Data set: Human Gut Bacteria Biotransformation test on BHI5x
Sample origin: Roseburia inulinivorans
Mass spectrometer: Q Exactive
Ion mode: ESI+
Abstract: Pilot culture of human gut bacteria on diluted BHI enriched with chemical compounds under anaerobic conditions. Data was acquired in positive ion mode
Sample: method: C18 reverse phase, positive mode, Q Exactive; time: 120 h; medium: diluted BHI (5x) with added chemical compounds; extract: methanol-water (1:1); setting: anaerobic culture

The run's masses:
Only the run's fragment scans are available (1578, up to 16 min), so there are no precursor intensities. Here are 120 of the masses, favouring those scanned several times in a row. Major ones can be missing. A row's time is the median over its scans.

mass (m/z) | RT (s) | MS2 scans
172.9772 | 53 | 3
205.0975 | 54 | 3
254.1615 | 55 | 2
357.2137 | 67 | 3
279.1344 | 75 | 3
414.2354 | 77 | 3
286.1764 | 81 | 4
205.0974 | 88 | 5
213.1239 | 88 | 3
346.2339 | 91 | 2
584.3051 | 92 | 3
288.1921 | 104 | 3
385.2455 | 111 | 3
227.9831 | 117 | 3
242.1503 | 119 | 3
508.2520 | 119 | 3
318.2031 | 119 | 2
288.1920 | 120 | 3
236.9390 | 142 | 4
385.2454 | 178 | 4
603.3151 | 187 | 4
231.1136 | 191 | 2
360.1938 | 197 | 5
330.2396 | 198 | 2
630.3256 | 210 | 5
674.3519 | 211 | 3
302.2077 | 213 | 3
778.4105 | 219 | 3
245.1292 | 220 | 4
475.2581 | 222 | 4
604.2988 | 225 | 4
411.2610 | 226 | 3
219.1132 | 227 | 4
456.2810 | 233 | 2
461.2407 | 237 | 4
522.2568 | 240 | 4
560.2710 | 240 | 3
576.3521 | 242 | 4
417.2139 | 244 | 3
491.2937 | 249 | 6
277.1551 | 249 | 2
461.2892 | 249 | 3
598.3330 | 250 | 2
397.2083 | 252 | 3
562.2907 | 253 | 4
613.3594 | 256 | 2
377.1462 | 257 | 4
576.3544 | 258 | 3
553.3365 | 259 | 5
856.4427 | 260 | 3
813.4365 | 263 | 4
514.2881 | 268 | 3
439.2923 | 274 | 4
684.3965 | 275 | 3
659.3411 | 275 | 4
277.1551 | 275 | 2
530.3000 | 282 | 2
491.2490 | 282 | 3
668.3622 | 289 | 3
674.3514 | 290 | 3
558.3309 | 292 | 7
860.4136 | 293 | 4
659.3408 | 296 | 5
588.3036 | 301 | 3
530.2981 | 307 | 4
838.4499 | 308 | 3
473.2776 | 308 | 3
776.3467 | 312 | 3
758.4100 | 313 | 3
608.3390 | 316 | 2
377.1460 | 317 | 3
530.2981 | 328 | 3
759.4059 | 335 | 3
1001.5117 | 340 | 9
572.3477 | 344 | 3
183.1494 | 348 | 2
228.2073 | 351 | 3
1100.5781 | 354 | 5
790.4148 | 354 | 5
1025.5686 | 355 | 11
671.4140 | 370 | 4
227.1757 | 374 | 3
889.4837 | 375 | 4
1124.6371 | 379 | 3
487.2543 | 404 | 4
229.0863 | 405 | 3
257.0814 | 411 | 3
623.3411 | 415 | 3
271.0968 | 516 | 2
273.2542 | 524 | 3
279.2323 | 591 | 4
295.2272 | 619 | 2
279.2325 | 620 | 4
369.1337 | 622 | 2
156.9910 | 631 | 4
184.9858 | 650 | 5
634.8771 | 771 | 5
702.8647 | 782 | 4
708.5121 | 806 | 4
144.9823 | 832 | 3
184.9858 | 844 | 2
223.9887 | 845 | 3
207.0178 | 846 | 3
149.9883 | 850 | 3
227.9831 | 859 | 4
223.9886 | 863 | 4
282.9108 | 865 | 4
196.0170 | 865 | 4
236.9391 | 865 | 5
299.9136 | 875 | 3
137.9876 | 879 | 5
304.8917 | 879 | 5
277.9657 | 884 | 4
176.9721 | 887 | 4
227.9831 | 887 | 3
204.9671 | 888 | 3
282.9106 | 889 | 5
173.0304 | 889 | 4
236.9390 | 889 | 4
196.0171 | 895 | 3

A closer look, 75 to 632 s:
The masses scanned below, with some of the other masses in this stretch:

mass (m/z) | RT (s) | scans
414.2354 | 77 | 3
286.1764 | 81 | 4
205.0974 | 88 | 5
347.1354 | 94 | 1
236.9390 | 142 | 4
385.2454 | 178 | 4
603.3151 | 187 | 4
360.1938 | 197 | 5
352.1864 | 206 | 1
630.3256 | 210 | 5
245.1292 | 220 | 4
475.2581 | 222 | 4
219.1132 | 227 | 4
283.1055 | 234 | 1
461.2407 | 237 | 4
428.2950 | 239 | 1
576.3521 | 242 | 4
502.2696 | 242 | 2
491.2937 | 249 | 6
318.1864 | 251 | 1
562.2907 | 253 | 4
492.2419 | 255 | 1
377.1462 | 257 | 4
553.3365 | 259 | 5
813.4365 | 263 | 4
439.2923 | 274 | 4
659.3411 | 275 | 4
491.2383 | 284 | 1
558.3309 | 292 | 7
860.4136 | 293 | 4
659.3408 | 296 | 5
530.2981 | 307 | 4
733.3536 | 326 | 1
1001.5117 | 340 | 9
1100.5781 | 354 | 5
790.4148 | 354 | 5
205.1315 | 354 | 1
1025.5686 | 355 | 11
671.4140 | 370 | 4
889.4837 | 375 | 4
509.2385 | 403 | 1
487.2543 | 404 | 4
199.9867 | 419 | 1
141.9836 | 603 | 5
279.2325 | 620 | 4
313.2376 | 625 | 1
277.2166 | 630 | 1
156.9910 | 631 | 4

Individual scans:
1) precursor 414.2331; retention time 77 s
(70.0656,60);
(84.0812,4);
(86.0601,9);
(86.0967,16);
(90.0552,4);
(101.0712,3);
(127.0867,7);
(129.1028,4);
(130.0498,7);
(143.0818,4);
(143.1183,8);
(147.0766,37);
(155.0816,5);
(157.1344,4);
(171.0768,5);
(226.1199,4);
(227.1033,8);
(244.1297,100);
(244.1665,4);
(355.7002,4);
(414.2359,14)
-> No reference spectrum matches. Formula: undetermined. Fragments with one fitting formula: 171.0768 C7H11N2O3+, 147.0766 C5H11N2O3+, 143.1183 C7H15N2O+, 130.0498 C5H8NO3+, 127.0867 C6H11N2O+, 86.0967 C5H12N+, 86.0601 C4H8NO+, 70.0656 C4H8N+. Often a marker: 86.0967 (leucine or isoleucine immonium), 70.0656 (proline immonium); isomers are possible.

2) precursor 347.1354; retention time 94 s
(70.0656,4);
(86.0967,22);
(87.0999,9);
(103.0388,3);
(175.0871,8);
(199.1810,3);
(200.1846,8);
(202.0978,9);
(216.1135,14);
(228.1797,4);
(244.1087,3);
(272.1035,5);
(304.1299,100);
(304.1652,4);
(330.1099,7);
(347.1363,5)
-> Ion formula C16H19N4O5+; adduct and structure open.
Assigned peaks: 347.1363 C16H19N4O5+ (precursor) | 330.1099 C16H16N3O5+ (loss of NH3) | 304.1299 C15H18N3O4+ (loss of HNCO) | 272.1035 C14H14N3O3+ (loss of C2H5NO2) | 216.1135 C12H14N3O+ (loss of C4H5NO4) | 202.0978 C11H12N3O+ (loss of C5H7NO4) | 175.0871 C10H11N2O+ (loss of C6H8N2O4) | 86.0967 C5H12N+

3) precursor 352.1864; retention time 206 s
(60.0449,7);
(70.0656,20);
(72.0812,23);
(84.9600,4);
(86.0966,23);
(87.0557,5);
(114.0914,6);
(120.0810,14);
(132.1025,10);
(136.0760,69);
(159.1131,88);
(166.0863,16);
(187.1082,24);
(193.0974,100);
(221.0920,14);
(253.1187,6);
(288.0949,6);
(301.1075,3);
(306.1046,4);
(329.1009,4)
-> Ion C17H26N3O5+, likely [M+H]+ of C17H25N3O5; structure open.
Assigned peaks: 253.1187 C12H17N2O4+ (loss of C5H9NO) | 221.0920 C11H13N2O3+ (loss of C6H13NO2) | 193.0974 C10H13N2O2+ (loss of C7H13NO3) | 187.1082 C8H15N2O3+ (loss of C9H11NO2) | 166.0863 C9H12NO2+ (loss of C8H14N2O3) | 159.1131 C7H15N2O2+ (loss of C10H11NO3) | 136.0760 C8H10NO+ | 132.1025 C6H14NO2+ | 120.0810 C8H10N+ | 114.0914 C6H12NO+ | 87.0557 C3H7N2O+ | 86.0966 C5H12N+ | 72.0812 C4H10N+ | 70.0656 C4H8N+ | 60.0449 C2H6NO+
Chance of each structure for C17H25N3O5 [M+H]+: Gly-Tyr-Ile, CCC(C)C(NC(=O)C(Cc1ccc(O)cc1)NC(=O)CN)C(=O)O: 12% | Gly-Tyr-Leu, CC(C)CC(NC(=O)C(Cc1ccc(O)cc1)NC(=O)CN)C(=O)O: 10% | not listed: 78%

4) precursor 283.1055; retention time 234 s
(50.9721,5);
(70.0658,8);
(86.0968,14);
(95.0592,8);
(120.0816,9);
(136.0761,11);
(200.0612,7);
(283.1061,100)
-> Ion C14H16N2NaO3+, likely [M+Na]+ of C14H16N2O3; structure open. Class: Carboxylic acids and derivatives. This ion alone may not settle the call.
Assigned peaks: 283.1061 C14H16N2NaO3+ (precursor) | 136.0761 C8H10NO+ (loss of C6H6NNaO2) | 120.0816 C8H10N+ (loss of C6H6NNaO3) | 86.0968 C5H12N+ (loss of C9H4NNaO3) | 70.0658 C4H8N+

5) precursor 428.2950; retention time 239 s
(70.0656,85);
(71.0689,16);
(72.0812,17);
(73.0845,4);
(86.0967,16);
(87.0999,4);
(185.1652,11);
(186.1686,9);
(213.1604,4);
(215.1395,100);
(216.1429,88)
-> Ion C21H39N4O5+, likely [M+H]+ of C21H38N4O5; structure open. Class: Polypeptides. The selected precursor is its M+1 isotope peak.

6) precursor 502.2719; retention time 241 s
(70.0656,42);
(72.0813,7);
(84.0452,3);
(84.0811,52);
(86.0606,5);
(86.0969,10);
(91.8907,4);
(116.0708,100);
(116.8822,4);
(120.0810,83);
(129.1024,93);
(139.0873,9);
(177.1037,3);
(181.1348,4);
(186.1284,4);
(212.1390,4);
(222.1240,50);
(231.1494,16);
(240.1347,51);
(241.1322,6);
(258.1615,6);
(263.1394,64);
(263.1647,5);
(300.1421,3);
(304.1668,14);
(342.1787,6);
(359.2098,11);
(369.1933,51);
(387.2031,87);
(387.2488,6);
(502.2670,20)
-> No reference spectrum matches. Formula: undetermined. Fragments with one fitting formula: 129.1024 C6H13N2O+, 120.0810 C8H10N+, 116.0708 C5H10NO2+, 86.0969 C5H12N+, 86.0606 C4H8NO+, 84.0811 C5H10N+, 72.0813 C4H10N+, 70.0656 C4H8N+. Often a marker: 120.0810 (phenylalanine immonium), 84.0811 (lysine or pipecolate immonium), 70.0656 (proline immonium); isomers are possible.

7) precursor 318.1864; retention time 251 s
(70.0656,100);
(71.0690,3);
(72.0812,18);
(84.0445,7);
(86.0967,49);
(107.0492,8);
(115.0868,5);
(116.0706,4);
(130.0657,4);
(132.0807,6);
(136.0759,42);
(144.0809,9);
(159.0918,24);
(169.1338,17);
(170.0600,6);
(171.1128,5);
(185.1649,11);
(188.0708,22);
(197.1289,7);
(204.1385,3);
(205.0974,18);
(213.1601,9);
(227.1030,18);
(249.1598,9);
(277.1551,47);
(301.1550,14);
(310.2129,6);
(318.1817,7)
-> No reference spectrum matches. Formula: undetermined. Fragments with one fitting formula: 171.1128 C8H15N2O2+, 169.1338 C9H17N2O+, 144.0809 C10H10N+, 136.0759 C8H10NO+, 132.0807 C9H10N+, 107.0492 C7H7O+, 86.0967 C5H12N+, 84.0445 C4H6NO+, 72.0812 C4H10N+, 70.0656 C4H8N+. Often a marker: 136.0759 (tyrosine immonium), 86.0967 (leucine or isoleucine immonium), 70.0656 (proline immonium); isomers are possible.

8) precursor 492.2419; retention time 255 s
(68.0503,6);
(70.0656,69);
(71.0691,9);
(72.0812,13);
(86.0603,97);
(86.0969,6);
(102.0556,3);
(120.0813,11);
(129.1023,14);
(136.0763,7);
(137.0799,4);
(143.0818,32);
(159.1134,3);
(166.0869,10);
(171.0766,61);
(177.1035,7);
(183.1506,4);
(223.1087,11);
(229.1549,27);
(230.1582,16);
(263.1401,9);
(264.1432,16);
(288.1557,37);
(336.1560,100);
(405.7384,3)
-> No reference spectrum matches. Formula: undetermined. Fragments with one fitting formula: 171.0766 C7H11N2O3+, 166.0869 C9H12NO2+, 143.0818 C6H11N2O2+, 136.0763 C8H10NO+, 129.1023 C6H13N2O+, 120.0813 C8H10N+, 86.0969 C5H12N+, 86.0603 C4H8NO+, 72.0812 C4H10N+, 70.0656 C4H8N+. Often a marker: 70.0656 (proline immonium); isomers are possible.

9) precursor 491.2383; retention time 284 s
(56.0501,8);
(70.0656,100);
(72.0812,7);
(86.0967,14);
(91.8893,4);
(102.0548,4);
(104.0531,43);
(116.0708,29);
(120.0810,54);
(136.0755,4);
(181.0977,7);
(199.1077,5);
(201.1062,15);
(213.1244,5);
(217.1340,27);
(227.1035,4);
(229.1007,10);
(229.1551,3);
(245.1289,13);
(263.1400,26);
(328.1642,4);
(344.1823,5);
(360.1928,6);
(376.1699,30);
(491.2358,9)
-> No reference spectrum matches. Formula: undetermined. Fragments with one fitting formula: 120.0810 C8H10N+, 116.0708 C5H10NO2+, 86.0967 C5H12N+, 72.0812 C4H10N+, 70.0656 C4H8N+. Often a marker: 120.0810 (phenylalanine immonium), 70.0656 (proline immonium); isomers are possible.

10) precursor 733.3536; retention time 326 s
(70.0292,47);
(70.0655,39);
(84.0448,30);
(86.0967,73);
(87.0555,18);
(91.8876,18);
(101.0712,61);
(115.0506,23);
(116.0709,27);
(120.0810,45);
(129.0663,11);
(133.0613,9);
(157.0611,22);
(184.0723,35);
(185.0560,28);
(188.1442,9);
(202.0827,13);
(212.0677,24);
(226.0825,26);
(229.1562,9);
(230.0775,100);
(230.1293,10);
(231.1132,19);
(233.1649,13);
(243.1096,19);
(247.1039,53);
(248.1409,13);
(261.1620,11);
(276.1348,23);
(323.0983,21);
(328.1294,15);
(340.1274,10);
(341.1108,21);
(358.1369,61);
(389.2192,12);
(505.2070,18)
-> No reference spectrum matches. Formula: undetermined. Fragments with one fitting formula: 157.0611 C6H9N2O3+, 129.0663 C5H9N2O2+, 120.0810 C8H10N+, 116.0709 C5H10NO2+, 115.0506 C4H7N2O2+, 101.0712 C4H9N2O+, 87.0555 C3H7N2O+, 86.0967 C5H12N+, 84.0448 C4H6NO+, 70.0655 C4H8N+, 70.0292 C3H4NO+. Often a marker: 120.0810 (phenylalanine immonium), 84.0448 (glutamate or glutamine fragment), 70.0655 (proline immonium); isomers are possible.

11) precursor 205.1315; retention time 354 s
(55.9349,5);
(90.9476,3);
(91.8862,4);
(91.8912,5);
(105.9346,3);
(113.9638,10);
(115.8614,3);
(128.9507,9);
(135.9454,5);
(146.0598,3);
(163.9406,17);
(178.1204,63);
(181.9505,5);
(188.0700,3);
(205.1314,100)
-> Ion formula C10H18N2NaO+; adduct and structure open. This ion alone may not settle the call.
Assigned peaks: 205.1314 C10H18N2NaO+ (precursor) | 178.1204 C9H17NNaO+ (loss of HCN)

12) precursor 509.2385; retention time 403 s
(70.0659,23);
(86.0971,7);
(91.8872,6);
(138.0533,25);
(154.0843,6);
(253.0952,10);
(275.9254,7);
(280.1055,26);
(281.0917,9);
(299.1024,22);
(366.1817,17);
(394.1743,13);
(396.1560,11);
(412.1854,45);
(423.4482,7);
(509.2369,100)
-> Ion C25H34N4NaO6+, likely [M+Na]+ of C25H34N4O6; structure open.
Assigned peaks: 509.2369 C25H34N4NaO6+ (precursor) | 412.1854 C20H27N3NaO5+ (loss of C5H7NO) | 396.1560 C21H22N3O5+ | 394.1743 C20H25N3NaO4+ (loss of C5H9NO2) | 366.1817 C21H24N3O3+ (loss of C4H10NNaO3) | 299.1024 C16H15N2O4+ | 281.0917 C16H13N2O3+ | 280.1055 C14H15N3NaO2+ | 253.0952 C13H14N2NaO2+ | 154.0843 C6H13NNaO2+ | 138.0533 C5H9NNaO2+ | 86.0971 C5H12N+ | 70.0659 C4H8N+

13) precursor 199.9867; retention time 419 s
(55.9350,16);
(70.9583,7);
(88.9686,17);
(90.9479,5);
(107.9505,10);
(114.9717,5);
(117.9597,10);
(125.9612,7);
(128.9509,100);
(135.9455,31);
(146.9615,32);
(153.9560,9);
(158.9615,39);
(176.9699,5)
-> Likely inorganic or metal-containing ion.

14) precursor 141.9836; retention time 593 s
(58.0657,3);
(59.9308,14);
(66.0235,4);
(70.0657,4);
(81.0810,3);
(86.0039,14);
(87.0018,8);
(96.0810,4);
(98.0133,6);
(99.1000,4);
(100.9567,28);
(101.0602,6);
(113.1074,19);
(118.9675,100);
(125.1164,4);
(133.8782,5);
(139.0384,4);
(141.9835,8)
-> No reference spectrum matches. Formula: undetermined.

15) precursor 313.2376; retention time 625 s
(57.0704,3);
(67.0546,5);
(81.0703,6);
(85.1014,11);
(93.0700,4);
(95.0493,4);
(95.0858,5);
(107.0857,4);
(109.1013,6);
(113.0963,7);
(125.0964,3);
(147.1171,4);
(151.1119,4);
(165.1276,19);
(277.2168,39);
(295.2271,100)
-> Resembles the [M+H]+ spectrum of FA 18:2;O (m/z 297.2424); the precursor differs by +O. So [M+H]+ of C18H32O4. The link is tentative.
Assigned peaks: 295.2271 C18H31O3+ (loss of H2O) | 277.2168 C18H29O2+ (loss of 2 H2O) | 165.1276 C11H17O+ (loss of C7H16O3) | 151.1119 C10H15O+ (loss of C8H18O3) | 147.1171 C11H15+ | 125.0964 C8H13O+ (loss of C10H20O3) | 113.0963 C7H13O+ | 109.1013 C8H13+ | 107.0857 C8H11+ | 95.0858 C7H11+ | 95.0493 C6H7O+ | 93.0700 C7H9+ | 81.0703 C6H9+

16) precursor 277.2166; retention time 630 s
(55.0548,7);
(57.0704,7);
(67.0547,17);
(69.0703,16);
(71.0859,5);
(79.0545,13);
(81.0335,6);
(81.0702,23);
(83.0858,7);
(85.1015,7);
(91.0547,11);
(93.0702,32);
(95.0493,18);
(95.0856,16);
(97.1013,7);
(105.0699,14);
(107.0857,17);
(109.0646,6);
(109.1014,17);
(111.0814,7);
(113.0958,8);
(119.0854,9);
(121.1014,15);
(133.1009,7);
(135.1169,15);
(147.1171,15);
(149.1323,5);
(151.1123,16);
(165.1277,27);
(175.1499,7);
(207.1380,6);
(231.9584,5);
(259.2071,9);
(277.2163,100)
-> Ion formula C18H29O2+; adduct and structure open.
Assigned peaks: 277.2163 C18H29O2+ (precursor) | 207.1380 C13H19O2+ (loss of C5H10) | 165.1277 C11H17O+ (loss of C7H12O) | 151.1123 C10H15O+ (loss of C8H14O) | 149.1323 C11H17+ (loss of C7H12O2) | 147.1171 C11H15+ (loss of C7H14O2) | 135.1169 C10H15+ (loss of C8H14O2) | 133.1009 C10H13+ (loss of C8H16O2) | 121.1014 C9H13+ (loss of C9H16O2) | 119.0854 C9H11+ (loss of C9H18O2) | 113.0958 C7H13O+ (loss of C11H16O) | 111.0814 C7H11O+ (loss of C11H18O) | 109.1014 C8H13+ (loss of C10H16O2) | 109.0646 C7H9O+ (loss of C11H20O) | 107.0857 C8H11+ (loss of C10H18O2) | 105.0699 C8H9+ (loss of C10H20O2) | 97.1013 C7H13+ (loss of C11H16O2) | 95.0856 C7H11+ (loss of C11H18O2) | 95.0493 C6H7O+ (loss of C12H22O) | 93.0702 C7H9+ (loss of C11H20O2) | 91.0547 C7H7+ (loss of C11H22O2) | 85.1015 C6H13+ (loss of C12H16O2) | 83.0858 C6H11+ (loss of C12H18O2) | 81.0702 C6H9+ (loss of C12H20O2) | 81.0335 C5H5O+ (loss of C13H24O) | 79.0545 C6H7+ (loss of C12H22O2) | 71.0859 C5H11+ | 69.0703 C5H9+ | 67.0547 C5H7+ | 57.0704 C4H9+ | 55.0548 C4H7+

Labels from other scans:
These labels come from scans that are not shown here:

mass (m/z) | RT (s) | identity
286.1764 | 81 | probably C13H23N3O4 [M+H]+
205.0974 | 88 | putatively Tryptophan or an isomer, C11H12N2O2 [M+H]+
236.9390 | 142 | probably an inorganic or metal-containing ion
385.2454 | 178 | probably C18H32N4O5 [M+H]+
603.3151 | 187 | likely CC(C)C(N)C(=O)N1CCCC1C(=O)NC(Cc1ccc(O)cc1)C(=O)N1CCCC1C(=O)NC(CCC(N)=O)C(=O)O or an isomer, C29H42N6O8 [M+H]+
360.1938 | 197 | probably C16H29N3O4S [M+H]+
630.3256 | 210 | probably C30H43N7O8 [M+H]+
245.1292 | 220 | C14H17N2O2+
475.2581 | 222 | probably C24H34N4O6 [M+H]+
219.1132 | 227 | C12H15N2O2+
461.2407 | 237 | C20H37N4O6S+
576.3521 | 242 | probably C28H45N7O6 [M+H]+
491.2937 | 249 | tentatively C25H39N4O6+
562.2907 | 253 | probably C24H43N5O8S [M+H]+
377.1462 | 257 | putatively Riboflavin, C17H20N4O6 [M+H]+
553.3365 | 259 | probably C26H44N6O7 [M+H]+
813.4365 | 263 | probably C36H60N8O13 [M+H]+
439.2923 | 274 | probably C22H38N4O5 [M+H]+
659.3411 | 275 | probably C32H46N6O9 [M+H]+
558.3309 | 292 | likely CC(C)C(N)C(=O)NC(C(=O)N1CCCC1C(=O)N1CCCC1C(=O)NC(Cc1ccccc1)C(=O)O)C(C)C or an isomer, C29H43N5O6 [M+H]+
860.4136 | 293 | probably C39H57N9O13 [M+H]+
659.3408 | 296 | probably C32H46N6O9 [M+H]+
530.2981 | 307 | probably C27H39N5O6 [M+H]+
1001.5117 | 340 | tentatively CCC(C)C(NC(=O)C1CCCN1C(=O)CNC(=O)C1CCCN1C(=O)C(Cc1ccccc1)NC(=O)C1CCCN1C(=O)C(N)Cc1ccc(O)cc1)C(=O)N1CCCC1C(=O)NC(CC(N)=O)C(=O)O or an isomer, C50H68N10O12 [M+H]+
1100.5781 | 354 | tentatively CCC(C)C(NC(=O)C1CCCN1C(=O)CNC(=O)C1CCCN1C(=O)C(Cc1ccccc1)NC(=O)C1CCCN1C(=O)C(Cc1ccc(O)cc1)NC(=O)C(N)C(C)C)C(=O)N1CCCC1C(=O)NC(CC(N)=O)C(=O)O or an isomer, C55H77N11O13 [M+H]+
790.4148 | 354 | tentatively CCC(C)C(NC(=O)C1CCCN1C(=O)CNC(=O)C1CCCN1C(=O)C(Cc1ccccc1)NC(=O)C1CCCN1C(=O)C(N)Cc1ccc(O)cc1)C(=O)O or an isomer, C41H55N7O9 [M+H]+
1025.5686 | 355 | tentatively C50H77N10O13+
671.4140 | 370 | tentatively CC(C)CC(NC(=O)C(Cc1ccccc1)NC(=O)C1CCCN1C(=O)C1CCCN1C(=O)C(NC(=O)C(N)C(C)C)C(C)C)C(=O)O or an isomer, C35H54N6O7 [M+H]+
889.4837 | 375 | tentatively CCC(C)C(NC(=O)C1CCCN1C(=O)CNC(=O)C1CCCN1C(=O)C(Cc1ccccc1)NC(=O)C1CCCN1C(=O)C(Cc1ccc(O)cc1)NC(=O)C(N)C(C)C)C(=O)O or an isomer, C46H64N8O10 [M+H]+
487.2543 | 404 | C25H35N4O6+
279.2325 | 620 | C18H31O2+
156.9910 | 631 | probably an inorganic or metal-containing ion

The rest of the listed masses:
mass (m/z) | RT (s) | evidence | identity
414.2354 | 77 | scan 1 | unassigned
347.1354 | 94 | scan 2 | C16H19N4O5+
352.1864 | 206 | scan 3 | probably C17H25N3O5 [M+H]+
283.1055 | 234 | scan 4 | probably C14H16N2O3 [M+Na]+
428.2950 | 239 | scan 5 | perhaps an isotope peak of C21H39N4O5+
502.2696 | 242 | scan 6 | unassigned
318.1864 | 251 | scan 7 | unassigned
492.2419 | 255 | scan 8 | unassigned
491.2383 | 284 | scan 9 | unassigned
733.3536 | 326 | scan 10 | unassigned
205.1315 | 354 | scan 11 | probably C10H18N2NaO+
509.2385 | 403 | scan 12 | probably C25H34N4O6 [M+Na]+
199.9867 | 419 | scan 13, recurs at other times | probably an inorganic or metal-containing ion (perhaps background, or a peak's tail)
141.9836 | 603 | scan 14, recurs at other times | unassigned (perhaps background, or a peak's tail)
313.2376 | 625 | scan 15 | probably C18H32O4 [M+H]+
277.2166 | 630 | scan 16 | C18H29O2+